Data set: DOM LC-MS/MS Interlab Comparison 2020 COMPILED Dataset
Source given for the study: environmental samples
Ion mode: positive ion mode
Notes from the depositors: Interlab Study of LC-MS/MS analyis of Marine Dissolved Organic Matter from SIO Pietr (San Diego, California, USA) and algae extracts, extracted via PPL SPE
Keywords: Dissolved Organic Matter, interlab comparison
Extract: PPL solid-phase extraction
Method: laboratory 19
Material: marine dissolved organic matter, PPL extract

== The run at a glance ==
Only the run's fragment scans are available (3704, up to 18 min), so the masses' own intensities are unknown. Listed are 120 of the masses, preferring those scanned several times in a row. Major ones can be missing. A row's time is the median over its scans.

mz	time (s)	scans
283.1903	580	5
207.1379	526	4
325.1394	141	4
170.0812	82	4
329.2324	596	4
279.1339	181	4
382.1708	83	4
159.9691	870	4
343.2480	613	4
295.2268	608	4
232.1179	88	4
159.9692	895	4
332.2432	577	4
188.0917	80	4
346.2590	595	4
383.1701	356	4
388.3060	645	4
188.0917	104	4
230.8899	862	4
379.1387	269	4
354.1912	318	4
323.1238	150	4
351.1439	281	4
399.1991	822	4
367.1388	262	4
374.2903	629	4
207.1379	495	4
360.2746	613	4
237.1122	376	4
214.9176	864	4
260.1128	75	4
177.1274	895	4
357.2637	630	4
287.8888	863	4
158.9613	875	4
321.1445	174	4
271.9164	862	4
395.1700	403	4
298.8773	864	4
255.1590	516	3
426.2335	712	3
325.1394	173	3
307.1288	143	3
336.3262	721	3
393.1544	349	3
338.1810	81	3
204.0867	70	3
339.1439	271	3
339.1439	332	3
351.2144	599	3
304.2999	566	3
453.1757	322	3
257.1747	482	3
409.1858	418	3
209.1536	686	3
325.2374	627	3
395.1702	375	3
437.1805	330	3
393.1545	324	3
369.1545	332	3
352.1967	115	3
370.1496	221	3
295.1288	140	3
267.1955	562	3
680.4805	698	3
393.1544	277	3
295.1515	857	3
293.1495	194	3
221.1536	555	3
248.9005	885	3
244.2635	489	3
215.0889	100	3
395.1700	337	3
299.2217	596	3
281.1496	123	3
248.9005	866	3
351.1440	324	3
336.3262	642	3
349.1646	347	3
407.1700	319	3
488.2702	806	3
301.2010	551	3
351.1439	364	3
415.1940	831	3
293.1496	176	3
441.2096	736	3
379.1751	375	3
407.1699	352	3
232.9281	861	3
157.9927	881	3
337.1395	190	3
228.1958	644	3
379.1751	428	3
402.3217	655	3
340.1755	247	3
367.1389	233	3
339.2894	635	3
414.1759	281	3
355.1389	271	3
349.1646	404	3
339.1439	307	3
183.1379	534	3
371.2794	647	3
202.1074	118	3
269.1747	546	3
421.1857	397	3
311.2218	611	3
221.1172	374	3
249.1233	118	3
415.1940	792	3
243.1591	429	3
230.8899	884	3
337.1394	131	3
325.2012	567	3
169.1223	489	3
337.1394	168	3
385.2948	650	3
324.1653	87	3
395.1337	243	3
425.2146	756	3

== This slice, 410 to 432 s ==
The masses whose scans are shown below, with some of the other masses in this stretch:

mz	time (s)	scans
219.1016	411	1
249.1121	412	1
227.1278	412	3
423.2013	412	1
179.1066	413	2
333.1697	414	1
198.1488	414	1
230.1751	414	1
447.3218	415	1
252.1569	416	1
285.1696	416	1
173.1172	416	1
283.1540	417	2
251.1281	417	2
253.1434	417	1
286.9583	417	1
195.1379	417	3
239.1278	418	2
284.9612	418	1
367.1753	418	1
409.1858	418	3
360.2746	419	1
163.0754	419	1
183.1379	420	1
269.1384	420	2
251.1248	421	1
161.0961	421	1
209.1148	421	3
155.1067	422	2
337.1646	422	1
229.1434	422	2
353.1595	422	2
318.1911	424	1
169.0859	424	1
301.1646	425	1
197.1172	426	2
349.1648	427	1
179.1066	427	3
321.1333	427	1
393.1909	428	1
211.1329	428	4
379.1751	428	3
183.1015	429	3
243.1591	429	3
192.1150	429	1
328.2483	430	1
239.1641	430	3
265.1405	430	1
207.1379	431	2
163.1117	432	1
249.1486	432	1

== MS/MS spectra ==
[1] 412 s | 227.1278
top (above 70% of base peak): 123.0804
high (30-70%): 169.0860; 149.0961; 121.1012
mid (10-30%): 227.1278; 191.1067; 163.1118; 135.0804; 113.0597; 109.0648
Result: Likely formula C12H18O4 ([M+H]+, ion C12H19O4+).
Peak formulas, by exact mass:
- m/z 109.0648 C7H9O+
- m/z 113.0597 C6H9O2+
- m/z 135.0804 C9H11O+
- m/z 149.0961 C10H13O+
- m/z 163.1118 C11H15O+
- m/z 169.0860 C9H13O3+
- m/z 191.1067 C12H15O2+
- m/z 227.1278 precursor

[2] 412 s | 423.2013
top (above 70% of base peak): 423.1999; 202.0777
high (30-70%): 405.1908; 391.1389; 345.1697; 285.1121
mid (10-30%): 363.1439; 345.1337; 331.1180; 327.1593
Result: Likely formula C22H30O8 ([M+H]+, ion C22H31O8+).
Peak formulas, by exact mass:
- m/z 327.1593 C20H23O4+
- m/z 345.1337 C19H21O6+
- m/z 345.1697 C20H25O5+
- m/z 363.1439 C19H23O7+
- m/z 405.1908 C22H29O7+
- m/z 423.1999 precursor

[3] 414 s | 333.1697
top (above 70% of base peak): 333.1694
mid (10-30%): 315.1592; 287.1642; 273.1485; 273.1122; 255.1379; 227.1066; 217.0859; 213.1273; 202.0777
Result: Composition C19H25O5+; not identified further.
Peak formulas, by exact mass:
- m/z 213.1273 C15H17O+
- m/z 217.0859 C13H13O3+
- m/z 227.1066 C15H15O2+
- m/z 255.1379 C17H19O2+
- m/z 273.1122 C16H17O4+
- m/z 273.1485 C17H21O3+
- m/z 287.1642 C18H23O3+
- m/z 315.1592 C19H23O4+
- m/z 333.1694 precursor

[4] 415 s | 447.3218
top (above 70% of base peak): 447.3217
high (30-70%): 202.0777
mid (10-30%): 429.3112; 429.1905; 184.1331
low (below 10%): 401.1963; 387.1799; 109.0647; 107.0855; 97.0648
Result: Tentative composition C26H43N2O4+.
Peak formulas, by exact mass:
- m/z 97.0648 C6H9O+
- m/z 107.0855 C8H11+
- m/z 109.0647 C7H9O+
- m/z 184.1331 C10H18NO2+
- m/z 429.3112 C26H41N2O3+
- m/z 447.3217 precursor

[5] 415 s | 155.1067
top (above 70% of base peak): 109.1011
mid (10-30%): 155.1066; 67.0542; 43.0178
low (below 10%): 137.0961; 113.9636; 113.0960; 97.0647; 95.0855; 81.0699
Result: Composition C9H15O2+; not identified further.
Peak formulas, by exact mass:
- m/z 43.0178 C2H3O+
- m/z 67.0542 C5H7+
- m/z 81.0699 C6H9+
- m/z 95.0855 C7H11+
- m/z 109.1011 C8H13+
- m/z 113.0960 C7H13O+
- m/z 137.0961 C9H13O+
- m/z 155.1066 precursor

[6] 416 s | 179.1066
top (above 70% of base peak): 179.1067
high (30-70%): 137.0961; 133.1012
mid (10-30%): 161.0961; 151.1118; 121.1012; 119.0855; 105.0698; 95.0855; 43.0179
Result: Composition C11H15O2+; not identified further.
Peak formulas, by exact mass:
- m/z 43.0179 C2H3O+
- m/z 95.0855 C7H11+
- m/z 105.0698 C8H9+
- m/z 119.0855 C9H11+
- m/z 133.1012 C10H13+
- m/z 137.0961 C9H13O+
- m/z 151.1118 C10H15O+
- m/z 161.0961 C11H13O+
- m/z 179.1067 precursor

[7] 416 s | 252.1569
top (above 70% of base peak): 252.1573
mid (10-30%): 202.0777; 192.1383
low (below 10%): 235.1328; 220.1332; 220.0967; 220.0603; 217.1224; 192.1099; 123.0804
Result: Composition C12H23NNaO3+; not identified further. This ion alone may not settle the call.

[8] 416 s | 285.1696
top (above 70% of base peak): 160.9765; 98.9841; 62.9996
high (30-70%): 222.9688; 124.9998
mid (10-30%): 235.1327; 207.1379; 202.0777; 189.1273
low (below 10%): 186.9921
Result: Probably not a sample metabolite as such: calcium adduct ion, CaC10H28N3O2Na+.

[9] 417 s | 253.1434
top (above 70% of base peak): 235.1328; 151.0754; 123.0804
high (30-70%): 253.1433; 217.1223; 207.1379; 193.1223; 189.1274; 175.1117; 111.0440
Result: Likely formula C14H20O4 ([M+H]+, ion C14H21O4+).
Peak formulas, by exact mass:
- m/z 111.0440 C6H7O2+
- m/z 151.0754 C9H11O2+
- m/z 175.1117 C12H15O+
- m/z 189.1274 C13H17O+
- m/z 193.1223 C12H17O2+
- m/z 207.1379 C13H19O2+
- m/z 217.1223 C14H17O2+
- m/z 235.1328 C14H19O3+
- m/z 253.1433 precursor

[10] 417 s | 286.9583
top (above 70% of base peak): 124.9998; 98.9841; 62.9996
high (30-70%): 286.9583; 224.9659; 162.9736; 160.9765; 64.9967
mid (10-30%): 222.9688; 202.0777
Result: [M+H]+ of C6H12Cl3O4P; best candidate, uncertain: Tris(2-chloroethyl) phosphate, O=P(OCCCl)(OCCCl)OCCCl. What was isolated is the M+2 isotope of that ion.

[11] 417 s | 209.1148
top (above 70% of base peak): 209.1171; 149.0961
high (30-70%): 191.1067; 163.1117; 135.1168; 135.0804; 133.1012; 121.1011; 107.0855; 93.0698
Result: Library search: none. Candidate ion formulas, none certain: C10H18NaO3+, score 0.17. By mass alone: 135.0804 C9H11O+.

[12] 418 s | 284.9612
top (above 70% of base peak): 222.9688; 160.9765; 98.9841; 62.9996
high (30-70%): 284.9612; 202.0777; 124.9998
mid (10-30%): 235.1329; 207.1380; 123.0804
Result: [M+H]+ of C6H12Cl3O4P; best candidate, uncertain: Tris(2-chloroethyl) phosphate, O=P(OCCCl)(OCCCl)OCCCl.
Possible structures for C6H12Cl3O4P [M+H]+ (probability):
- Tris(2-chloroethyl) phosphate, O=P(OCCCl)(OCCCl)OCCCl 0.53
- something else 0.47

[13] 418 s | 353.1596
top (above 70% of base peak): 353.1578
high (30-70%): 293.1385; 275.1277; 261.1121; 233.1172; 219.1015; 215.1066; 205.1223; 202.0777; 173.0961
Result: Likely formula C18H24O7 ([M+H]+, ion C18H25O7+).
Peak formulas, by exact mass:
- m/z 173.0961 C12H13O+
- m/z 205.1223 C13H17O2+
- m/z 215.1066 C14H15O2+
- m/z 219.1015 C13H15O3+
- m/z 233.1172 C14H17O3+
- m/z 261.1121 C15H17O4+
- m/z 275.1277 C16H19O4+
- m/z 293.1385 C16H21O5+
- m/z 353.1578 precursor

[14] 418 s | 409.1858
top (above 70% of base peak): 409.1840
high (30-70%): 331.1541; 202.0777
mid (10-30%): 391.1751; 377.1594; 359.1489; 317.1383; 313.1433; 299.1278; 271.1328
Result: Likely formula C21H28O8 ([M+H]+, ion C21H29O8+).
Peak formulas, by exact mass:
- m/z 271.1328 C17H19O3+
- m/z 299.1278 C18H19O4+
- m/z 313.1433 C19H21O4+
- m/z 317.1383 C18H21O5+
- m/z 331.1541 C19H23O5+
- m/z 359.1489 C20H23O6+
- m/z 377.1594 C20H25O7+
- m/z 391.1751 C21H27O7+
- m/z 409.1840 precursor

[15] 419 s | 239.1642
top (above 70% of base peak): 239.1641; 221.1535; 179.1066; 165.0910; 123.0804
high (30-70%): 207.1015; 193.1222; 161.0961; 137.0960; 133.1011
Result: Composition C14H23O3+; not identified further.
Peak formulas, by exact mass:
- m/z 133.1011 C10H13+
- m/z 137.0960 C9H13O+
- m/z 161.0961 C11H13O+
- m/z 165.0910 C10H13O2+
- m/z 179.1066 C11H15O2+
- m/z 193.1222 C12H17O2+
- m/z 221.1535 C14H21O2+
- m/z 239.1641 precursor

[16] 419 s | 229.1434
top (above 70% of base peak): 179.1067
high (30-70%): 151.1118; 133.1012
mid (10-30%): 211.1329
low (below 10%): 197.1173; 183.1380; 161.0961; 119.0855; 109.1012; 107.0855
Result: Likely formula C12H20O4 ([M+H]+, ion C12H21O4+).
Peak formulas, by exact mass:
- m/z 109.1012 C8H13+
- m/z 119.0855 C9H11+
- m/z 133.1012 C10H13+
- m/z 151.1118 C10H15O+
- m/z 161.0961 C11H13O+
- m/z 179.1067 C11H15O2+
- m/z 183.1380 C11H19O2+
- m/z 211.1329 C12H19O3+

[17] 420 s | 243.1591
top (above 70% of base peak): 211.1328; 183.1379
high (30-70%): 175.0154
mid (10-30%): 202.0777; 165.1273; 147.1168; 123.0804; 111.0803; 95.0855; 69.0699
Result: Likely formula C13H22O4 ([M+H]+, ion C13H23O4+).
Peak formulas, by exact mass:
- m/z 69.0699 C5H9+
- m/z 95.0855 C7H11+
- m/z 111.0803 C7H11O+
- m/z 147.1168 C11H15+
- m/z 165.1273 C11H17O+
- m/z 183.1379 C11H19O2+
- m/z 211.1328 C12H19O3+

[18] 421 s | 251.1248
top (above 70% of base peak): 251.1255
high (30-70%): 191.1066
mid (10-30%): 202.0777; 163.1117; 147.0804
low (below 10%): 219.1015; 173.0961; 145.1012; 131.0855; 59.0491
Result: Appears at about the same time as scan 16, and the two masses fit one molecule, C12H20O4, as [M+H]+ there and [M+Na]+ here. That would make the ion C12H20NaO4+.
Peak formulas, by exact mass:
- m/z 59.0491 C3H7O+
- m/z 131.0855 C10H11+
- m/z 145.1012 C11H13+
- m/z 147.0804 C10H11O+
- m/z 163.1117 C11H15O+
- m/z 173.0961 C12H13O+
- m/z 191.1066 C12H15O2+
- m/z 251.1255 precursor

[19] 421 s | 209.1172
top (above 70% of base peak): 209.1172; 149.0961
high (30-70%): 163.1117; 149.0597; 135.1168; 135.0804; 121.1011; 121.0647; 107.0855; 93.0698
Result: Composition C12H17O3+; not identified further.
Peak formulas, by exact mass:
- m/z 93.0698 C7H9+
- m/z 107.0855 C8H11+
- m/z 121.0647 C8H9O+
- m/z 135.0804 C9H11O+
- m/z 135.1168 C10H15+
- m/z 149.0597 C9H9O2+
- m/z 149.0961 C10H13O+
- m/z 163.1117 C11H15O+
- m/z 209.1172 precursor

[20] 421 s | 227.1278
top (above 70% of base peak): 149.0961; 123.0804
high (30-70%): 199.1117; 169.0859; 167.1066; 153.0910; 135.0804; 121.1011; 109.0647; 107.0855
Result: Likely formula C12H18O4 ([M+H]+, ion C12H19O4+).
Peak formulas, by exact mass:
- m/z 107.0855 C8H11+
- m/z 109.0647 C7H9O+
- m/z 135.0804 C9H11O+
- m/z 149.0961 C10H13O+
- m/z 153.0910 C9H13O2+
- m/z 167.1066 C10H15O2+
- m/z 169.0859 C9H13O3+

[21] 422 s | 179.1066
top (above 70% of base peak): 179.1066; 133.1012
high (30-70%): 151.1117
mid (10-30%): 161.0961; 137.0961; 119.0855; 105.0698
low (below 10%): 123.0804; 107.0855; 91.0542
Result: Composition C11H15O2+; not identified further.
Peak formulas, by exact mass:
- m/z 91.0542 C7H7+
- m/z 105.0698 C8H9+
- m/z 107.0855 C8H11+
- m/z 119.0855 C9H11+
- m/z 133.1012 C10H13+
- m/z 137.0961 C9H13O+
- m/z 151.1117 C10H15O+
- m/z 161.0961 C11H13O+
- m/z 179.1066 precursor

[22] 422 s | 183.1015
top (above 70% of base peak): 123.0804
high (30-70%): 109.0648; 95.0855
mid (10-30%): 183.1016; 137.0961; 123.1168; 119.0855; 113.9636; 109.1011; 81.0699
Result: Composition C10H15O3+; not identified further.
Peak formulas, by exact mass:
- m/z 81.0699 C6H9+
- m/z 95.0855 C7H11+
- m/z 109.0648 C7H9O+
- m/z 109.1011 C8H13+
- m/z 119.0855 C9H11+
- m/z 137.0961 C9H13O+
- m/z 183.1016 precursor

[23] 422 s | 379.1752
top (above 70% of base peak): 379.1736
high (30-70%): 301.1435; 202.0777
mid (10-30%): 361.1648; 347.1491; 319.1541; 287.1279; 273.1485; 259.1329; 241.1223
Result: Likely formula C20H26O7 ([M+H]+, ion C20H27O7+).
Peak formulas, by exact mass:
- m/z 241.1223 C16H17O2+
- m/z 259.1329 C16H19O3+
- m/z 273.1485 C17H21O3+
- m/z 287.1279 C17H19O4+
- m/z 301.1435 C18H21O4+
- m/z 319.1541 C18H23O5+
- m/z 347.1491 C19H23O6+
- m/z 361.1648 C20H25O6+
- m/z 379.1736 precursor

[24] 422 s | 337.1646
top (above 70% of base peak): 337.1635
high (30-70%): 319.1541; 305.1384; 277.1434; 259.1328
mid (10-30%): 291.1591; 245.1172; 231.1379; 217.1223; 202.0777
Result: Likely formula C18H24O6 ([M+H]+, ion C18H25O6+).
Peak formulas, by exact mass:
- m/z 217.1223 C14H17O2+
- m/z 231.1379 C15H19O2+
- m/z 245.1172 C15H17O3+
- m/z 259.1328 C16H19O3+
- m/z 277.1434 C16H21O4+
- m/z 291.1591 C17H23O4+
- m/z 305.1384 C17H21O5+
- m/z 319.1541 C18H23O5+
- m/z 337.1635 precursor

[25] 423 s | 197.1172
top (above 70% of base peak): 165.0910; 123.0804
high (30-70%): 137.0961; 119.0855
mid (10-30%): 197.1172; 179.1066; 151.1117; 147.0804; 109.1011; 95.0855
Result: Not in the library, but it fragments like Methyl jasmonate (CCC=CCC1C(=O)CCC1CC(=O)OC) offset by -28.0313 = -C2H4. 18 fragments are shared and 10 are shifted. Ion C11H17O3+, neutral C11H16O3. The link is tentative.
Peak formulas, by exact mass:
- m/z 95.0855 C7H11+
- m/z 109.1011 C8H13+
- m/z 119.0855 C9H11+
- m/z 137.0961 C9H13O+
- m/z 147.0804 C10H11O+
- m/z 151.1117 C10H15O+
- m/z 165.0910 C10H13O2+
- m/z 179.1066 C11H15O2+
- m/z 197.1172 precursor

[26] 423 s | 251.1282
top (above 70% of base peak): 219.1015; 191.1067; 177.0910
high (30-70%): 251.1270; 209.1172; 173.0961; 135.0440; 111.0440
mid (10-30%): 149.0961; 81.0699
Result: Composition C14H19O4+; not identified further. Possibly formed in the source.
Peak formulas, by exact mass:
- m/z 81.0699 C6H9+
- m/z 111.0440 C6H7O2+
- m/z 135.0440 C8H7O2+
- m/z 149.0961 C10H13O+
- m/z 173.0961 C12H13O+
- m/z 177.0910 C11H13O2+
- m/z 191.1067 C12H15O2+
- m/z 209.1172 C12H17O3+
- m/z 219.1015 C13H15O3+
- m/z 251.1270 precursor

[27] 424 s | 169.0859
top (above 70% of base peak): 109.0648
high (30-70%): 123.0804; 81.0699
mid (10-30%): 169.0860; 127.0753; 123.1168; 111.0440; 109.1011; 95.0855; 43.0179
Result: Composition C9H13O3+; not identified further.
Peak formulas, by exact mass:
- m/z 43.0179 C2H3O+
- m/z 81.0699 C6H9+
- m/z 95.0855 C7H11+
- m/z 109.0648 C7H9O+
- m/z 111.0440 C6H7O2+
- m/z 127.0753 C7H11O2+
- m/z 169.0860 precursor

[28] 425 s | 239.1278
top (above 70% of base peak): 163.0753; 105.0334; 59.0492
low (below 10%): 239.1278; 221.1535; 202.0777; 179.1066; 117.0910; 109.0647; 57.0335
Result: Likely formula C13H18O4 ([M+H]+, ion C13H19O4+).
Possible structures for C13H18O4 [M+H]+ (probability):
- 1-(2-hydroxypropoxy)propan-2-yl benzoate, CC(O)COCC(C)OC(=O)c1ccccc1 0.10
- something else 0.90
Peak formulas, by exact mass:
- m/z 57.0335 C3H5O+
- m/z 59.0492 C3H7O+
- m/z 105.0334 C7H5O+
- m/z 109.0647 C7H9O+
- m/z 117.0910 C6H13O2+
- m/z 163.0753 C10H11O2+
- m/z 179.1066 C11H15O2+
- m/z 239.1278 precursor

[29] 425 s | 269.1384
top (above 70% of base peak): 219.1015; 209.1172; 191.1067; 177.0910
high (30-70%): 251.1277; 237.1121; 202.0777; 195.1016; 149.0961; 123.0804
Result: Likely formula C14H20O5 ([M+H]+, ion C14H21O5+).
Peak formulas, by exact mass:
- m/z 149.0961 C10H13O+
- m/z 177.0910 C11H13O2+
- m/z 191.1067 C12H15O2+
- m/z 195.1016 C11H15O3+
- m/z 209.1172 C12H17O3+
- m/z 219.1015 C13H15O3+
- m/z 237.1121 C13H17O4+
- m/z 251.1277 C14H19O4+

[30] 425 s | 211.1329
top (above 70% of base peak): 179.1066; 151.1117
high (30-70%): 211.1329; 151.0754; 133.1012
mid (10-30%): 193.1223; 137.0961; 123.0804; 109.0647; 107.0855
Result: Composition C12H19O3+; not identified further.
Peak formulas, by exact mass:
- m/z 107.0855 C8H11+
- m/z 109.0647 C7H9O+
- m/z 133.1012 C10H13+
- m/z 137.0961 C9H13O+
- m/z 151.0754 C9H11O2+
- m/z 151.1117 C10H15O+
- m/z 179.1066 C11H15O2+
- m/z 193.1223 C12H17O2+
- m/z 211.1329 precursor

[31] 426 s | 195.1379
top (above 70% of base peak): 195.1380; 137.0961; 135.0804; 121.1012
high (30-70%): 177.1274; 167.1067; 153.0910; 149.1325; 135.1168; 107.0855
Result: Composition C12H19O2+; not identified further.
Peak formulas, by exact mass:
- m/z 107.0855 C8H11+
- m/z 135.0804 C9H11O+
- m/z 135.1168 C10H15+
- m/z 137.0961 C9H13O+
- m/z 149.1325 C11H17+
- m/z 153.0910 C9H13O2+
- m/z 167.1067 C10H15O2+
- m/z 177.1274 C12H17O+
- m/z 195.1380 precursor

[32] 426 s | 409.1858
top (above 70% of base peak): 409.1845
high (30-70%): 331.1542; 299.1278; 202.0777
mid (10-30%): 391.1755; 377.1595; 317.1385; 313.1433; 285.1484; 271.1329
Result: Likely formula C21H28O8 ([M+H]+, ion C21H29O8+).
Peak formulas, by exact mass:
- m/z 271.1329 C17H19O3+
- m/z 285.1484 C18H21O3+
- m/z 299.1278 C18H19O4+
- m/z 313.1433 C19H21O4+
- m/z 317.1385 C18H21O5+
- m/z 331.1542 C19H23O5+
- m/z 377.1595 C20H25O7+
- m/z 391.1755 C21H27O7+
- m/z 409.1845 precursor

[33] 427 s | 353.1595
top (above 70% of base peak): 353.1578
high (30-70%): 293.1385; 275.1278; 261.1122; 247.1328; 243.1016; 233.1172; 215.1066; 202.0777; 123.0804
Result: Likely formula C18H24O7 ([M+H]+, ion C18H25O7+).
Peak formulas, by exact mass:
- m/z 215.1066 C14H15O2+
- m/z 233.1172 C14H17O3+
- m/z 243.1016 C15H15O3+
- m/z 247.1328 C15H19O3+
- m/z 261.1122 C15H17O4+
- m/z 275.1278 C16H19O4+
- m/z 293.1385 C16H21O5+
- m/z 353.1578 precursor

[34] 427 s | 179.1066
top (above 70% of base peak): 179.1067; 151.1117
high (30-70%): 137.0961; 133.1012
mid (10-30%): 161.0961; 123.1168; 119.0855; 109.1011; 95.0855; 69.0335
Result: Composition C11H15O2+; not identified further.
Peak formulas, by exact mass:
- m/z 69.0335 C4H5O+
- m/z 95.0855 C7H11+
- m/z 109.1011 C8H13+
- m/z 119.0855 C9H11+
- m/z 123.1168 C9H15+
- m/z 133.1012 C10H13+
- m/z 137.0961 C9H13O+
- m/z 151.1117 C10H15O+
- m/z 161.0961 C11H13O+
- m/z 179.1067 precursor

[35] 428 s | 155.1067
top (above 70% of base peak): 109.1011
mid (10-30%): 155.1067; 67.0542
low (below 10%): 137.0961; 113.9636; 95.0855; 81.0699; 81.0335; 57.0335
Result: Likely formula C9H14O2 ([M+H]+, ion C9H15O2+).
Peak formulas, by exact mass:
- m/z 67.0542 C5H7+
- m/z 109.1011 C8H13+
- m/z 137.0961 C9H13O+
- m/z 155.1067 precursor

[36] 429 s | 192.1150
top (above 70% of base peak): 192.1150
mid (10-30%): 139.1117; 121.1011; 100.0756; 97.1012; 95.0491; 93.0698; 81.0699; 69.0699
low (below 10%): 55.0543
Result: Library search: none. No formula scored well. By mass alone: 139.1117 C9H15O+, 100.0756 C5H10NO+, 97.1012 C7H13+, 95.0491 C6H7O+, 93.0698 C7H9+, 81.0699 C6H9+, 69.0699 C5H9+, 55.0543 C4H7+.

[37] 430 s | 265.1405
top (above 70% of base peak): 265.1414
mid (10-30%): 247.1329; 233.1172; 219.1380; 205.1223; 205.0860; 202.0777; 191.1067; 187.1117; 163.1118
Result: Appears at about the same time as scan 17, and the two masses fit one molecule, C13H22O4, as [M+H]+ there and [M+Na]+ here. That would make the ion C13H22NaO4+.
Peak formulas, by exact mass:
- m/z 163.1118 C11H15O+
- m/z 187.1117 C13H15O+
- m/z 191.1067 C12H15O2+
- m/z 205.1223 C13H17O2+
- m/z 265.1414 precursor

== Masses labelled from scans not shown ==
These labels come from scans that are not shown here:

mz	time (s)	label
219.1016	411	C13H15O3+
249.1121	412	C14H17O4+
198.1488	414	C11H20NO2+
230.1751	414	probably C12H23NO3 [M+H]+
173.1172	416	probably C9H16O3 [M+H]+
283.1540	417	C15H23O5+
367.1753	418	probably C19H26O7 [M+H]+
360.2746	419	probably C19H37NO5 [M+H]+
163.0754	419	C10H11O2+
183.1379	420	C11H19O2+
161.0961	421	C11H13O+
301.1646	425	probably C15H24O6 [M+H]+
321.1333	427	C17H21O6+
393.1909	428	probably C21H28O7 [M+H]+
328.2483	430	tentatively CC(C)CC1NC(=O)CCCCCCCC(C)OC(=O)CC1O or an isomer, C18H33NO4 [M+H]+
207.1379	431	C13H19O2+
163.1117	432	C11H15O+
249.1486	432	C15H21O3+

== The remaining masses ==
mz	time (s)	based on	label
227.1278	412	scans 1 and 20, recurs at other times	probably C12H18O4 [M+H]+ (perhaps background, or a peak's tail)
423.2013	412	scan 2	probably C22H30O8 [M+H]+
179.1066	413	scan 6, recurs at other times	C11H15O2+ (perhaps background, or a peak's tail)
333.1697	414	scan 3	C19H25O5+
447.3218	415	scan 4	tentatively C26H43N2O4+
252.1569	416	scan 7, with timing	probably [M+Na]+ of the molecule that gives 230.1751 (C12H23NO3)
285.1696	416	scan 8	probably a calcium adduct ion
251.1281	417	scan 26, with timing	probably [M+H-H2O]+ of the molecule that gives 269.1384 (C14H20O5)
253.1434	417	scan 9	probably C14H20O4 [M+H]+
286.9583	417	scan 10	perhaps an isotope peak of C6H13Cl3O4P+
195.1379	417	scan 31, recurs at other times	C12H19O2+ (perhaps background, or a peak's tail)
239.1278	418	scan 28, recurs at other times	probably C13H18O4 [M+H]+ (perhaps background, or a peak's tail)
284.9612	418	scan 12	tentatively Tris(2-chloroethyl) phosphate, C6H12Cl3O4P [M+H]+, usually a lab contaminant
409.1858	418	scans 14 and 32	probably C21H28O8 [M+H]+
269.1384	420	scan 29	probably C14H20O5 [M+H]+
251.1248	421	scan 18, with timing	probably [M+Na]+ of the molecule that gives 229.1434 (C12H20O4)
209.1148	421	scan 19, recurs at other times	C12H17O3+ (perhaps background, or a peak's tail)
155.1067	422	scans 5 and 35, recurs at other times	probably C9H14O2 [M+H]+ (perhaps background, or a peak's tail)
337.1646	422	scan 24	probably C18H24O6 [M+H]+
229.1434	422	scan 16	probably C12H20O4 [M+H]+
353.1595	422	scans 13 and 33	probably C18H24O7 [M+H]+
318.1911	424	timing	probably [M+NH4]+ of the molecule that gives 301.1646 (C15H24O6)
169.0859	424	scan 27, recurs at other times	C9H13O3+ (perhaps background, or a peak's tail)
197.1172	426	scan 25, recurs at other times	C11H17O3+ (perhaps background, or a peak's tail)
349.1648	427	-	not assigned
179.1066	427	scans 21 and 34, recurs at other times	C11H15O2+ (perhaps background, or a peak's tail)
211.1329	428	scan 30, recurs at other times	C12H19O3+ (perhaps background, or a peak's tail)
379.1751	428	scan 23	probably C20H26O7 [M+H]+
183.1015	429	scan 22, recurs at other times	C10H15O3+ (perhaps background, or a peak's tail)
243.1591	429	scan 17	probably C13H22O4 [M+H]+
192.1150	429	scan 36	not assigned
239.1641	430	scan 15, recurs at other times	C14H23O3+ (perhaps background, or a peak's tail)
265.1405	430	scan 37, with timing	probably [M+Na]+ of the molecule that gives 243.1591 (C13H22O4)

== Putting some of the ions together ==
- At 414 s, 2 masses probably come from one molecule, C12H23NO3: 230.1751 [M+H]+ and 252.1569 [M+Na]+.
- At 420 s, 2 masses probably come from one molecule, C14H20O5: 269.1384 [M+H]+ and 251.1281 [M+H-H2O]+.
- At 422 s, 2 masses probably come from one molecule, C12H20O4: 229.1434 [M+H]+ and 251.1248 [M+Na]+.
- At 425 s, 2 masses probably come from one molecule, C15H24O6: 301.1646 [M+H]+ and 318.1911 [M+NH4]+.
- At 429 s, 2 masses probably come from one molecule, C13H22O4: 243.1591 [M+H]+ and 265.1405 [M+Na]+.